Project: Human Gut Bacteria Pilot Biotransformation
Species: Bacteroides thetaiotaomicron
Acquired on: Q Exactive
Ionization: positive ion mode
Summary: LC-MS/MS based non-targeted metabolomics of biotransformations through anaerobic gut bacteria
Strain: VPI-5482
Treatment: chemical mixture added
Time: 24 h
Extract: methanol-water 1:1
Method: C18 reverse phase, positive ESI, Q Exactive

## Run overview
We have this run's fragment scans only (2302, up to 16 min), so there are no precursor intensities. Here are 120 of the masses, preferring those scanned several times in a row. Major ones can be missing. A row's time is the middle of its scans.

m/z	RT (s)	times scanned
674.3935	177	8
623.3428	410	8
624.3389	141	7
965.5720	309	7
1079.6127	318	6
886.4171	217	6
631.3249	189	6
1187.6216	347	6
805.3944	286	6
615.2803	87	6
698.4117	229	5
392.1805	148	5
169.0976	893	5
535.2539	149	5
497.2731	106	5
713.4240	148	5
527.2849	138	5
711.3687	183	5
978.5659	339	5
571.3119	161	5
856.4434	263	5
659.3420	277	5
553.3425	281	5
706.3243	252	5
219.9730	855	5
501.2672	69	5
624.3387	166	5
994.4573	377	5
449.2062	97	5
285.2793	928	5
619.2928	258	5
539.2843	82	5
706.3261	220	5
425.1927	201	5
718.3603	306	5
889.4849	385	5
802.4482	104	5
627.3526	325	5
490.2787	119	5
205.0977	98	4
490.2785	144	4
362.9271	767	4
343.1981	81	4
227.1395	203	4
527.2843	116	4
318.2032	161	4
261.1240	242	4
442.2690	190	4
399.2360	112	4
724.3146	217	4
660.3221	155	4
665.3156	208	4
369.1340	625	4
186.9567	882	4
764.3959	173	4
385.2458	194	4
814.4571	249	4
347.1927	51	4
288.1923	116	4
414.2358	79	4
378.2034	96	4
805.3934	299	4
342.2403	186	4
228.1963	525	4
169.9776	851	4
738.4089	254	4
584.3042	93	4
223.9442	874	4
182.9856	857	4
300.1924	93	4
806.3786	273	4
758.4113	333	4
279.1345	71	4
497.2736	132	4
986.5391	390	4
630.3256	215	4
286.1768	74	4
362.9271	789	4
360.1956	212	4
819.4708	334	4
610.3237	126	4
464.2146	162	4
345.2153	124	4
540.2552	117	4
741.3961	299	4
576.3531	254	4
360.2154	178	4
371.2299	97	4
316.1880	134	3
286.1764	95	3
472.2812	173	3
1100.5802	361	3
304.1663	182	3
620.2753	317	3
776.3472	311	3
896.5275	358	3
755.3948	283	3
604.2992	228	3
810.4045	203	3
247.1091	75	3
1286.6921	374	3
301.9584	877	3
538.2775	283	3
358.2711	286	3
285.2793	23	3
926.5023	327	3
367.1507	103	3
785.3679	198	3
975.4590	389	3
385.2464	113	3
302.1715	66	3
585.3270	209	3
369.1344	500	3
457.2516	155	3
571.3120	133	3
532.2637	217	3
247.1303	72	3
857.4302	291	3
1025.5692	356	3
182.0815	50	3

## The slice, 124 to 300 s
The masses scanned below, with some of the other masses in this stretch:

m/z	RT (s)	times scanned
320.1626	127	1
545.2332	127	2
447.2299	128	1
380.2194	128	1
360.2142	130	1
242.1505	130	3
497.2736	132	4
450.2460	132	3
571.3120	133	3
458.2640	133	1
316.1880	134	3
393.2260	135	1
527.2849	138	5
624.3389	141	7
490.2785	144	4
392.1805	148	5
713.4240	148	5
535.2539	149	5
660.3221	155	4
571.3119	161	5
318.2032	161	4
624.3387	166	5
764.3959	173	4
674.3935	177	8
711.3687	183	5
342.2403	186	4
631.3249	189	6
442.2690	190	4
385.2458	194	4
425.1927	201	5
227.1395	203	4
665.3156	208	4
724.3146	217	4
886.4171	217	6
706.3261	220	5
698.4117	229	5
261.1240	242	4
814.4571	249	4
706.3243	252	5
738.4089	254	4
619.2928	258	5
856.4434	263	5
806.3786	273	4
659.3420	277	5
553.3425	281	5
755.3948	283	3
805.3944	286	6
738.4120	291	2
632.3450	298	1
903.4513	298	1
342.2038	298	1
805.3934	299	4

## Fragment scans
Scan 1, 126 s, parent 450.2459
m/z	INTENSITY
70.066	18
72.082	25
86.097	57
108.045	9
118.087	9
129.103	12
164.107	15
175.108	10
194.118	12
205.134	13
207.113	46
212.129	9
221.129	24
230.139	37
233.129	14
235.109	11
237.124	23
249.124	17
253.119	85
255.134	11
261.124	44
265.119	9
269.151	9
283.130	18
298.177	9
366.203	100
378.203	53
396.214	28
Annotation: Likely magnesium adduct ion: MgC18H39N4O5Cl+. Confidence 0.74.

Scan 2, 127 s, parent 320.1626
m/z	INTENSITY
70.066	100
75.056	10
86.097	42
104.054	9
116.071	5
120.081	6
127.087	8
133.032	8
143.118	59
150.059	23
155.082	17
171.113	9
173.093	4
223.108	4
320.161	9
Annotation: C16H22N3O4+; most likely C16H21N3O4 as [M+H]+. No structure assigned. Confidence 0.71.
Candidates for C16H21N3O4 [M+H]+, with the chance of each: Pro-Gly-Phe, O=C(CNC(=O)C1CCCN1)NC(Cc1ccccc1)C(=O)O (14%) | Phe-Pro-Gly, NC(Cc1ccccc1)C(=O)N1CCCC1C(=O)NCC(=O)O (8%) | Gly-Pro-Phe, NCC(=O)N1CCCC1C(=O)NC(Cc1ccccc1)C(=O)O (6%) | none of these (72%)
Peak assignments: m/z 70.066 C4H8N+ | m/z 75.056 C2H7N2O+ | m/z 86.097 C5H12N+ | m/z 116.071 C5H10NO2+ | m/z 120.081 C8H10N+ | m/z 127.087 C6H11N2O+ | m/z 143.118 C7H15N2O+ | m/z 155.082 C7H11N2O2+ | m/z 171.113 C8H15N2O2+ | m/z 173.093 C7H13N2O3+ | m/z 320.161 precursor

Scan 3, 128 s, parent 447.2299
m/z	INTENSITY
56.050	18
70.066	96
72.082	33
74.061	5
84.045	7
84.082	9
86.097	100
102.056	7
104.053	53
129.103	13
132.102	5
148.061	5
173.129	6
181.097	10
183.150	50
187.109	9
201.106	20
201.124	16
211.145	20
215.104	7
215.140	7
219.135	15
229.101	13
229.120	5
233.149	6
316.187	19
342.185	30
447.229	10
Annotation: C19H35N4O6S+; most likely C19H34N4O6S as [M+H]+. No structure assigned. Confidence 0.77.
Peak assignments: m/z 56.050 C3H6N+ | m/z 70.066 C4H8N+ | m/z 72.082 C4H10N+ | m/z 74.061 C3H8NO+ | m/z 84.045 C4H6NO+ | m/z 84.082 C5H10N+ | m/z 86.097 C5H12N+ | m/z 102.056 C4H8NO2+ | m/z 104.053 C4H10NS+ | m/z 129.103 C6H13N2O+ | m/z 132.102 C6H14NO2+ | m/z 148.061 C5H10NO4+ | m/z 173.129 C8H17N2O2+ | m/z 181.097 C9H13N2O2+ | m/z 183.150 C10H19N2O+ | m/z 187.109 C8H15N2O3+ | m/z 201.106 C9H17N2OS+ | m/z 201.124 C9H17N2O3+ | m/z 211.145 C11H19N2O2+ | m/z 215.104 C9H15N2O4+ | m/z 215.140 C10H19N2O3+ | m/z 219.135 C9H19N2O4+ | m/z 229.120 C10H17N2O4+ | m/z 233.149 C10H21N2O4+ | m/z 342.185 C16H28N3O3S+ | m/z 447.229 precursor

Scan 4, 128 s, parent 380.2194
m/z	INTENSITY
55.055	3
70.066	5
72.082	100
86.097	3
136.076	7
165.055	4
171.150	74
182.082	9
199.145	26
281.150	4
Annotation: [M+H]+ of C19H29N3O5; probably Val-Val-Tyr, CC(C)C(N)C(=O)NC(C(=O)NC(Cc1ccc(O)cc1)C(=O)O)C(C)C or a near isomer. Confidence 0.71. Likely class: Polypeptides.
Peak assignments: m/z 70.066 C4H8N+ | m/z 72.082 C4H10N+ | m/z 136.076 C8H10NO+ | m/z 165.055 C9H9O3+ | m/z 171.150 C9H19N2O+ | m/z 182.082 C9H12NO3+ | m/z 199.145 C10H19N2O2+

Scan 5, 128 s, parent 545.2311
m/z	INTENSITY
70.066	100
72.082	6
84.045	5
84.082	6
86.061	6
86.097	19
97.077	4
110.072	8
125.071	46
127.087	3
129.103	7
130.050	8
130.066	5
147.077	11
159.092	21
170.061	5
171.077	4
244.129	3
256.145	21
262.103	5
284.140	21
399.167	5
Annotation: By mass alone: 159.092 C10H11N2+, 147.077 C5H11N2O3+, 130.050 C5H8NO3+, 129.103 C6H13N2O+, 125.071 C6H9N2O+, 86.097 C5H12N+, 86.061 C4H8NO+, 84.082 C5H10N+, 72.082 C4H10N+, 70.066 C4H8N+. Ranked ion formulas (unconfirmed): C19H37N4O14+ 0.29. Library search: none.

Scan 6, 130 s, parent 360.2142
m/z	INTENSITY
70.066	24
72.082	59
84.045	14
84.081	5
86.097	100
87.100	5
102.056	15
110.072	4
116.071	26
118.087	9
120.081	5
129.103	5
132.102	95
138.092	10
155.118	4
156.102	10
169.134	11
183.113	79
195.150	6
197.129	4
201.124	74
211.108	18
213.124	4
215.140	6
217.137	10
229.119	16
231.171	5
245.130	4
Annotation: [M+H]+ of C16H29N3O6; a weak lead is Glu-Val-Ile, CCC(C)C(NC(=O)C(NC(=O)C(N)CCC(=O)O)C(C)C)C(=O)O or something close to it. Confidence 0.52.
Candidates for C16H29N3O6 [M+H]+, with the chance of each: Glu-Val-Ile, CCC(C)C(NC(=O)C(NC(=O)C(N)CCC(=O)O)C(C)C)C(=O)O (25%) | Glu-Val-Leu, CC(C)CC(NC(=O)C(NC(=O)C(N)CCC(=O)O)C(C)C)C(=O)O (13%) | none of these (62%)
Peak assignments: m/z 70.066 C4H8N+ | m/z 72.082 C4H10N+ | m/z 84.045 C4H6NO+ | m/z 84.081 C5H10N+ | m/z 86.097 C5H12N+ | m/z 102.056 C4H8NO2+ | m/z 110.072 C5H8N3+ | m/z 116.071 C5H10NO2+ | m/z 118.087 C5H12NO2+ | m/z 120.081 C8H10N+ | m/z 129.103 C6H13N2O+ | m/z 132.102 C6H14NO2+ | m/z 138.092 C8H12NO+ | m/z 155.118 C8H15N2O+ | m/z 156.102 C8H14NO2+ | m/z 169.134 C9H17N2O+ | m/z 183.113 C9H15N2O2+ | m/z 195.150 C11H19N2O+ | m/z 197.129 C10H17N2O2+ | m/z 201.124 C9H17N2O3+ | m/z 211.108 C10H15N2O3+ | m/z 213.124 C10H17N2O3+ | m/z 215.140 C10H19N2O3+ | m/z 229.119 C10H17N2O4+ | m/z 231.171 C11H23N2O3+ | m/z 245.130 C14H17N2O2+

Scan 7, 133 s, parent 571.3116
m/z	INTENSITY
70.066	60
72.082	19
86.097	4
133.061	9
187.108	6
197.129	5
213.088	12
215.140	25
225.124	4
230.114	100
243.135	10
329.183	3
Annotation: By mass alone: 72.082 C4H10N+, 70.066 C4H8N+. No formula scored well. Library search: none.

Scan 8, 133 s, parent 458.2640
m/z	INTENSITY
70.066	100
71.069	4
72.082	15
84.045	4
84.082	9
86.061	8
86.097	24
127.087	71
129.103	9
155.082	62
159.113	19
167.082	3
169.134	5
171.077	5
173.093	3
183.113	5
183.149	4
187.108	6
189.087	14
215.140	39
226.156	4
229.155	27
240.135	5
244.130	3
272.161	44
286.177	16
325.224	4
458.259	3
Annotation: By mass alone: 159.113 C7H15N2O2+, 155.082 C7H11N2O2+, 129.103 C6H13N2O+, 127.087 C6H11N2O+, 86.097 C5H12N+, 86.061 C4H8NO+, 84.082 C5H10N+, 72.082 C4H10N+, 70.066 C4H8N+. No formula scored well. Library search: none.

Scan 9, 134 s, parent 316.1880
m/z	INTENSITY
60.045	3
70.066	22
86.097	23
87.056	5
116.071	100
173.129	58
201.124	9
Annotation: C14H26N3O5+; most likely C14H25N3O5 as [M+H]+. No structure assigned. Confidence 1.00. Likely class: Carboxylic acids and derivatives.
Candidates for C14H25N3O5 [M+H]+, with the chance of each: Ser-Ile-Pro, CCC(C)C(NC(=O)C(N)CO)C(=O)N1CCCC1C(=O)O (22%) | Ser-Leu-Pro, CC(C)CC(NC(=O)C(N)CO)C(=O)N1CCCC1C(=O)O (17%) | none of these (61%)
Peak assignments: m/z 70.066 C4H8N+ | m/z 86.097 C5H12N+ | m/z 87.056 C3H7N2O+ | m/z 116.071 C5H10NO2+ | m/z 173.129 C8H17N2O2+ | m/z 201.124 C9H17N2O3+

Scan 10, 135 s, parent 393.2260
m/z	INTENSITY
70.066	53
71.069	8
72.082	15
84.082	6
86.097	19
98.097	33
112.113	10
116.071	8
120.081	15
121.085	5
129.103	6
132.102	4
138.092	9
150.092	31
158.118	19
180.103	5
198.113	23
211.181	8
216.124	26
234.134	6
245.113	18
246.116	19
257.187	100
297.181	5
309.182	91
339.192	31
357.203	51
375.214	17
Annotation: By mass alone: 158.118 C8H16NO2+, 150.092 C9H12NO+, 138.092 C8H12NO+, 129.103 C6H13N2O+, 120.081 C8H10N+, 116.071 C5H10NO2+, 112.113 C7H14N+, 98.097 C6H12N+, 86.097 C5H12N+, 84.082 C5H10N+, 72.082 C4H10N+, 70.066 C4H8N+. Ranked ion formulas (unconfirmed): C18H29N6O4+ 0.28. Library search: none.

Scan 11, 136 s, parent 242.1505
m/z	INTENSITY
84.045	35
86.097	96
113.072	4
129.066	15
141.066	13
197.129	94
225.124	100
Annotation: [M+H]+ of C11H19N3O3; a weak lead is CC(C)CC1NC(=O)C(CCC(N)=O)NC1=O or something close to it. Confidence 0.64. Likely class: Carboxylic acids and derivatives.
Peak assignments: m/z 84.045 C4H6NO+ | m/z 86.097 C5H12N+ | m/z 129.066 C5H9N2O2+ | m/z 141.066 C6H9N2O2+ | m/z 197.129 C10H17N2O2+ (loss of CH3NO) | m/z 225.124 C11H17N2O3+ (loss of NH3)

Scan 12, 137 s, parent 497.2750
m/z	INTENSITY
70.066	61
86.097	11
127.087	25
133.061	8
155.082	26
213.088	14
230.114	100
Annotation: [M+H]+ of C22H36N6O7; a weak lead is CCC(C)C(NC(=O)C1CCCN1C(=O)CN)C(=O)N1CCCC1C(=O)NC(CC(N)=O)C(=O)O or something close to it. Confidence 0.52. Likely class: Polypeptides.
Candidates for C22H36N6O7 [M+H]+, with the chance of each: CCC(C)C(NC(=O)C1CCCN1C(=O)CN)C(=O)N1CCCC1C(=O)NC(CC(N)=O)C(=O)O (20%) | CC(C)CC(NC(=O)C1CCCN1C(=O)CN)C(=O)N1CCCC1C(=O)NC(CC(N)=O)C(=O)O (in silico) (6%) | none of these (74%)
Peak assignments: m/z 70.066 C4H8N+ | m/z 86.097 C5H12N+ | m/z 127.087 C6H11N2O+ | m/z 133.061 C4H9N2O3+ | m/z 155.082 C7H11N2O2+ | m/z 213.088 C9H13N2O4+ | m/z 230.114 C9H16N3O4+

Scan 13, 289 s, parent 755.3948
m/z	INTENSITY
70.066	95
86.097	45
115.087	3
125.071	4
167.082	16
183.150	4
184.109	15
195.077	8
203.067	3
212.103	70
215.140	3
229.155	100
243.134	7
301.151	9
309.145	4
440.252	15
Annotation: C33H55N8O12+; most likely C33H54N8O12 as [M+H]+. No structure assigned. Confidence 0.86.
Peak assignments: m/z 70.066 C4H8N+ | m/z 86.097 C5H12N+ | m/z 167.082 C8H11N2O2+ | m/z 183.150 C10H19N2O+ | m/z 184.109 C8H14N3O2+ | m/z 195.077 C9H11N2O3+ | m/z 212.103 C9H14N3O3+ | m/z 229.155 C11H21N2O3+ | m/z 243.134 C11H19N2O4+

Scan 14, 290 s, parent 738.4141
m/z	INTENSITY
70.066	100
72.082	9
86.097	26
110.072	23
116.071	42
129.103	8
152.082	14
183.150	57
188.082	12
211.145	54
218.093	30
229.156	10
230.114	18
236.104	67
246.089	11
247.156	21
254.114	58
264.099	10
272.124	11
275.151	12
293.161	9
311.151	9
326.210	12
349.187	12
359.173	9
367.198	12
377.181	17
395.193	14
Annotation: By mass alone: 152.082 C7H10N3O+, 129.103 C6H13N2O+, 116.071 C5H10NO2+, 110.072 C5H8N3+, 86.097 C5H12N+, 72.082 C4H10N+, 70.066 C4H8N+. No formula scored well. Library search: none.

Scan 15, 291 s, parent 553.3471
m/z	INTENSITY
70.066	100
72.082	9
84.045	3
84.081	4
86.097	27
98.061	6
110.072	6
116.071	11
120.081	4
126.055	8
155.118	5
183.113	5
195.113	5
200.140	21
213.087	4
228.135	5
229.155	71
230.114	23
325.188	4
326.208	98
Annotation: By mass alone: 126.055 C6H8NO2+, 116.071 C5H10NO2+, 110.072 C5H8N3+, 98.061 C5H8NO+, 86.097 C5H12N+, 72.082 C4H10N+, 70.066 C4H8N+. No formula scored well. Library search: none.

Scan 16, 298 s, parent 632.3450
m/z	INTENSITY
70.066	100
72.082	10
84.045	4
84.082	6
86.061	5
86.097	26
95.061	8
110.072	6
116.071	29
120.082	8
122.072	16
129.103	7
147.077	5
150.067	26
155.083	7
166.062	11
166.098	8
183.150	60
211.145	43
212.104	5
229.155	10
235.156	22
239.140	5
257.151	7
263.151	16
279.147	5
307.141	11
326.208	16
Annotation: By mass alone: 129.103 C6H13N2O+, 122.072 C6H8N3+, 120.082 C8H10N+, 116.071 C5H10NO2+, 95.061 C5H7N2+, 86.097 C5H12N+, 84.082 C5H10N+, 72.082 C4H10N+, 70.066 C4H8N+. No formula scored well. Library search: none.

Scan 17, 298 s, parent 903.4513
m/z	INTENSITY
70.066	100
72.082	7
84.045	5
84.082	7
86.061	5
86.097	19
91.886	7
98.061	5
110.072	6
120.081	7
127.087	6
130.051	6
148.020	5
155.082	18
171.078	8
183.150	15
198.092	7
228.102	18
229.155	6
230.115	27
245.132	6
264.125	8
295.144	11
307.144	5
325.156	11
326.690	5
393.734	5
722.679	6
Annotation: By mass alone: 155.082 C7H11N2O2+, 130.051 C5H8NO3+, 120.081 C8H10N+, 86.097 C5H12N+, 86.061 C4H8NO+, 84.082 C5H10N+, 72.082 C4H10N+, 70.066 C4H8N+. No formula scored well. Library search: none.

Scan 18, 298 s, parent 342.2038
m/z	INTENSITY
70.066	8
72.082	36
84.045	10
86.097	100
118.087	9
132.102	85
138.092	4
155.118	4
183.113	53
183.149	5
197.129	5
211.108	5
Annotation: C16H28N3O5+; most likely C16H27N3O5 as [M+H]+. No structure assigned. Confidence 0.83. Likely class: Carboxylic acids and derivatives.
Candidates for C16H27N3O5 [M+H]+, with the chance of each: CC(C)CC(NC(=O)C(NC(=O)C1CCC(=O)N1)C(C)C)C(=O)O (in silico) (9%) | CCC(C)C(NC(=O)C(NC(=O)C1CCC(=O)N1)C(C)C)C(=O)O (in silico) (4%) | none of these (87%)
Peak assignments: m/z 70.066 C4H8N+ | m/z 72.082 C4H10N+ | m/z 84.045 C4H6NO+ | m/z 86.097 C5H12N+ | m/z 118.087 C5H12NO2+ | m/z 132.102 C6H14NO2+ | m/z 138.092 C8H12NO+ | m/z 155.118 C8H15N2O+ | m/z 183.113 C9H15N2O2+ | m/z 197.129 C10H17N2O2+ | m/z 211.108 C10H15N2O3+

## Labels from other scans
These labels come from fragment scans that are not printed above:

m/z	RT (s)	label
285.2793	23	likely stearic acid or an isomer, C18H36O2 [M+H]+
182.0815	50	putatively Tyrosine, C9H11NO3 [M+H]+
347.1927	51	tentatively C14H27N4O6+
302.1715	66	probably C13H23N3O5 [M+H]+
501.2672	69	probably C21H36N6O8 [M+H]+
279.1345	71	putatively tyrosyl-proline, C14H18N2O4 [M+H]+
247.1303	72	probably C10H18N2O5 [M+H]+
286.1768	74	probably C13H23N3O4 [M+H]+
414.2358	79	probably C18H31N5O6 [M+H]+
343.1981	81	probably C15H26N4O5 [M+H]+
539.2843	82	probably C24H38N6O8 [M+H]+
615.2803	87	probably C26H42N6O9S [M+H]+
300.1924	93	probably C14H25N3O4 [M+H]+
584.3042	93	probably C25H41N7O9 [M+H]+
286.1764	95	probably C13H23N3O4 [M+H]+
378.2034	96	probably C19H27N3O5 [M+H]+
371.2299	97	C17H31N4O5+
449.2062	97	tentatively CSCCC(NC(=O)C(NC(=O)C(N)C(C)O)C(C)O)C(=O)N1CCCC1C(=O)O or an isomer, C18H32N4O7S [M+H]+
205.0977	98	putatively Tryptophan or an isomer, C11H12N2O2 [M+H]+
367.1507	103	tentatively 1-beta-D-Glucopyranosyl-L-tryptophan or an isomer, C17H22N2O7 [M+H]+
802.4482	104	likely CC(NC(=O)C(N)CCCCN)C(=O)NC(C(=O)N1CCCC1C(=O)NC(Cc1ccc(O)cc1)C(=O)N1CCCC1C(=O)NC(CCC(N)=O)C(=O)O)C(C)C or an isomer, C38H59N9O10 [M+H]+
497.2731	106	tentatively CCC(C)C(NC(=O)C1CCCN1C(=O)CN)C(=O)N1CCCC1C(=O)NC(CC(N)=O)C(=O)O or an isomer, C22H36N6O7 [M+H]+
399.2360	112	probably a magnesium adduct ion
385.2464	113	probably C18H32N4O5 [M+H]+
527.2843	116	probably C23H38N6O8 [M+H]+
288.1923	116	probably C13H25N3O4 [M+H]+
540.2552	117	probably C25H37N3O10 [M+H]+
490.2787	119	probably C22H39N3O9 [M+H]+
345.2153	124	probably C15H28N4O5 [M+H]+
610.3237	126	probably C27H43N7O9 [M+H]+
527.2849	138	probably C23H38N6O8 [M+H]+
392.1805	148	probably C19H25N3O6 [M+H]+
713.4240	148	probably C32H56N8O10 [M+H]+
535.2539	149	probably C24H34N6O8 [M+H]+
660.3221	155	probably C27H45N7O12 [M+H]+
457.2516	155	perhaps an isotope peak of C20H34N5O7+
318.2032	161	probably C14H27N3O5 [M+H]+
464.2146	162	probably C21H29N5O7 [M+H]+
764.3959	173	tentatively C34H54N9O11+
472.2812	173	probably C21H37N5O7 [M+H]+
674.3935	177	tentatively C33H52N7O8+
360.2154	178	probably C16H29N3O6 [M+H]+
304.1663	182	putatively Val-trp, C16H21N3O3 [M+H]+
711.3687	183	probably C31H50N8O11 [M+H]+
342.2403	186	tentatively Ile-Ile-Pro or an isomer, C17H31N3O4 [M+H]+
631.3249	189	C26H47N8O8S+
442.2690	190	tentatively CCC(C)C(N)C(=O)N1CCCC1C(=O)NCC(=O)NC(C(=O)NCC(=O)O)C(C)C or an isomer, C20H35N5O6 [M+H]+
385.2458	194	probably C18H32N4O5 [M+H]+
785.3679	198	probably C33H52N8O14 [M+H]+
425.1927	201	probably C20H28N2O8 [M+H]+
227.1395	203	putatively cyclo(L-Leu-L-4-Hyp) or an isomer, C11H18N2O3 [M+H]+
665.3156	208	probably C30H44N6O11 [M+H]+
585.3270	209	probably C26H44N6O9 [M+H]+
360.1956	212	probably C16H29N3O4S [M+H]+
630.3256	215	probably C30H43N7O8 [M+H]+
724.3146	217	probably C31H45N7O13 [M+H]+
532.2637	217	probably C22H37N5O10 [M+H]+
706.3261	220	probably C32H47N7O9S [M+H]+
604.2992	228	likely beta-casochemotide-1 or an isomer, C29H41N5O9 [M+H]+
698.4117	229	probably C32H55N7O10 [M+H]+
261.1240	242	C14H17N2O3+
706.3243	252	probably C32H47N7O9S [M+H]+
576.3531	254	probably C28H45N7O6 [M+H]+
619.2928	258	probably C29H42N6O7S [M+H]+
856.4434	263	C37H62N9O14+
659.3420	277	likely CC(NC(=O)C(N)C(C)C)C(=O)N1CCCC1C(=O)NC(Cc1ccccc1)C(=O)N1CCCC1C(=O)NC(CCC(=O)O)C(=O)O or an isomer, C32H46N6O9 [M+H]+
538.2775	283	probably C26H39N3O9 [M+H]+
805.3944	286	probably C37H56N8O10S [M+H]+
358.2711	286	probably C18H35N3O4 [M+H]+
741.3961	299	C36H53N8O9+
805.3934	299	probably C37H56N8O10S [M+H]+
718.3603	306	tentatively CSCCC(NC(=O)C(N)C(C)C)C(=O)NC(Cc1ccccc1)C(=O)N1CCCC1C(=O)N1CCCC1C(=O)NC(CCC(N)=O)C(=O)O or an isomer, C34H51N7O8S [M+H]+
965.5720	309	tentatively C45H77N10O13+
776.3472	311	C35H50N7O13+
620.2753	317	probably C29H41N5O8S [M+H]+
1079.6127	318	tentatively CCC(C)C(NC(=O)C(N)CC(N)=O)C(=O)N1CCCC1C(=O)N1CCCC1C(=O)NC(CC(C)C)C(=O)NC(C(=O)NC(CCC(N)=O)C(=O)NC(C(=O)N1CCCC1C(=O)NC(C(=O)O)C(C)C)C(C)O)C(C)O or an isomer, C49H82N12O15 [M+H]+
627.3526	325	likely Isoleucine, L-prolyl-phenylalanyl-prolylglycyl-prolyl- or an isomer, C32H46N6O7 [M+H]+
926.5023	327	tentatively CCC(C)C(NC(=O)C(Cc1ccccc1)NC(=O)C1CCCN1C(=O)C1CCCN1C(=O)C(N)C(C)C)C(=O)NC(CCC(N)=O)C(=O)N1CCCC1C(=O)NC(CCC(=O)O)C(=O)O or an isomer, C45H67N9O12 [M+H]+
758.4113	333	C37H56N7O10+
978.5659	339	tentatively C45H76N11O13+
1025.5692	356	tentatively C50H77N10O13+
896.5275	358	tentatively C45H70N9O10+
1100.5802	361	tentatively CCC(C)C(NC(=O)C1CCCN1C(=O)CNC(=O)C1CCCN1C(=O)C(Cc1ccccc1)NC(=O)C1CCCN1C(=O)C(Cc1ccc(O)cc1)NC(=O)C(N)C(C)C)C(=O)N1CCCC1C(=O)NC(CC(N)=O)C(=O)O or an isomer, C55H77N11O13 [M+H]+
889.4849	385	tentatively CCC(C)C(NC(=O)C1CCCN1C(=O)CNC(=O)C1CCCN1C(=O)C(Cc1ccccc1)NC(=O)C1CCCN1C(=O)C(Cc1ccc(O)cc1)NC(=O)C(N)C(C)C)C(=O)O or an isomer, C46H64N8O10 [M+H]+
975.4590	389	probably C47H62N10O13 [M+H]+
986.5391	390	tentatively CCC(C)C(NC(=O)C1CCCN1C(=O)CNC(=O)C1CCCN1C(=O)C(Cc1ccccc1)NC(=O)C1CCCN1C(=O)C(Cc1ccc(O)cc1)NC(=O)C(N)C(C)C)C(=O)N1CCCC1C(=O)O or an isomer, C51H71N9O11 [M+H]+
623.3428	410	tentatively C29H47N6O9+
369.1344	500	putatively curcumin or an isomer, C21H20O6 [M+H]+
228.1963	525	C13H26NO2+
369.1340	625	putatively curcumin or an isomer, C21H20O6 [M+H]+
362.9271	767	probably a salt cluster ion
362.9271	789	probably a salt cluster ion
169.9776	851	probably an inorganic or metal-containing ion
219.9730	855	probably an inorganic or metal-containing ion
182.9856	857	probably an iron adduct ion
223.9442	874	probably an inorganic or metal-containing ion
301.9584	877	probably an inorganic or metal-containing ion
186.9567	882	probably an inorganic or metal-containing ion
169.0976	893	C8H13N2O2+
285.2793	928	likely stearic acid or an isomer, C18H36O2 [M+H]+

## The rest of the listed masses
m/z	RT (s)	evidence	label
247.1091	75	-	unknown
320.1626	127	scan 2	probably C16H21N3O4 [M+H]+
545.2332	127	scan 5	unknown
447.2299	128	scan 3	probably C19H34N4O6S [M+H]+
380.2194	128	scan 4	likely Val-Val-Tyr or an isomer, C19H29N3O5 [M+H]+
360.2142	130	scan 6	tentatively Glu-Val-Ile or an isomer, C16H29N3O6 [M+H]+
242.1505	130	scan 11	tentatively CC(C)CC1NC(=O)C(CCC(N)=O)NC1=O or an isomer, C11H19N3O3 [M+H]+
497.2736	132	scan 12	tentatively CCC(C)C(NC(=O)C1CCCN1C(=O)CN)C(=O)N1CCCC1C(=O)NC(CC(N)=O)C(=O)O or an isomer, C22H36N6O7 [M+H]+
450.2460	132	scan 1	probably a magnesium adduct ion
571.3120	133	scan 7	unknown
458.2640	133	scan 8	unknown
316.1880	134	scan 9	probably C14H25N3O5 [M+H]+
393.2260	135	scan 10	unknown
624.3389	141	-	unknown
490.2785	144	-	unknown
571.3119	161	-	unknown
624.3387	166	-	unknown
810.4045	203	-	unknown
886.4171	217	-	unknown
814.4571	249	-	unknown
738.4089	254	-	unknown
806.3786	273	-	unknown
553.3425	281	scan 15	unknown
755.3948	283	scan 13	probably C33H54N8O12 [M+H]+
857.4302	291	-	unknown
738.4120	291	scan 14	unknown
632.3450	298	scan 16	unknown
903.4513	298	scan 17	unknown
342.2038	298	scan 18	probably C16H27N3O5 [M+H]+
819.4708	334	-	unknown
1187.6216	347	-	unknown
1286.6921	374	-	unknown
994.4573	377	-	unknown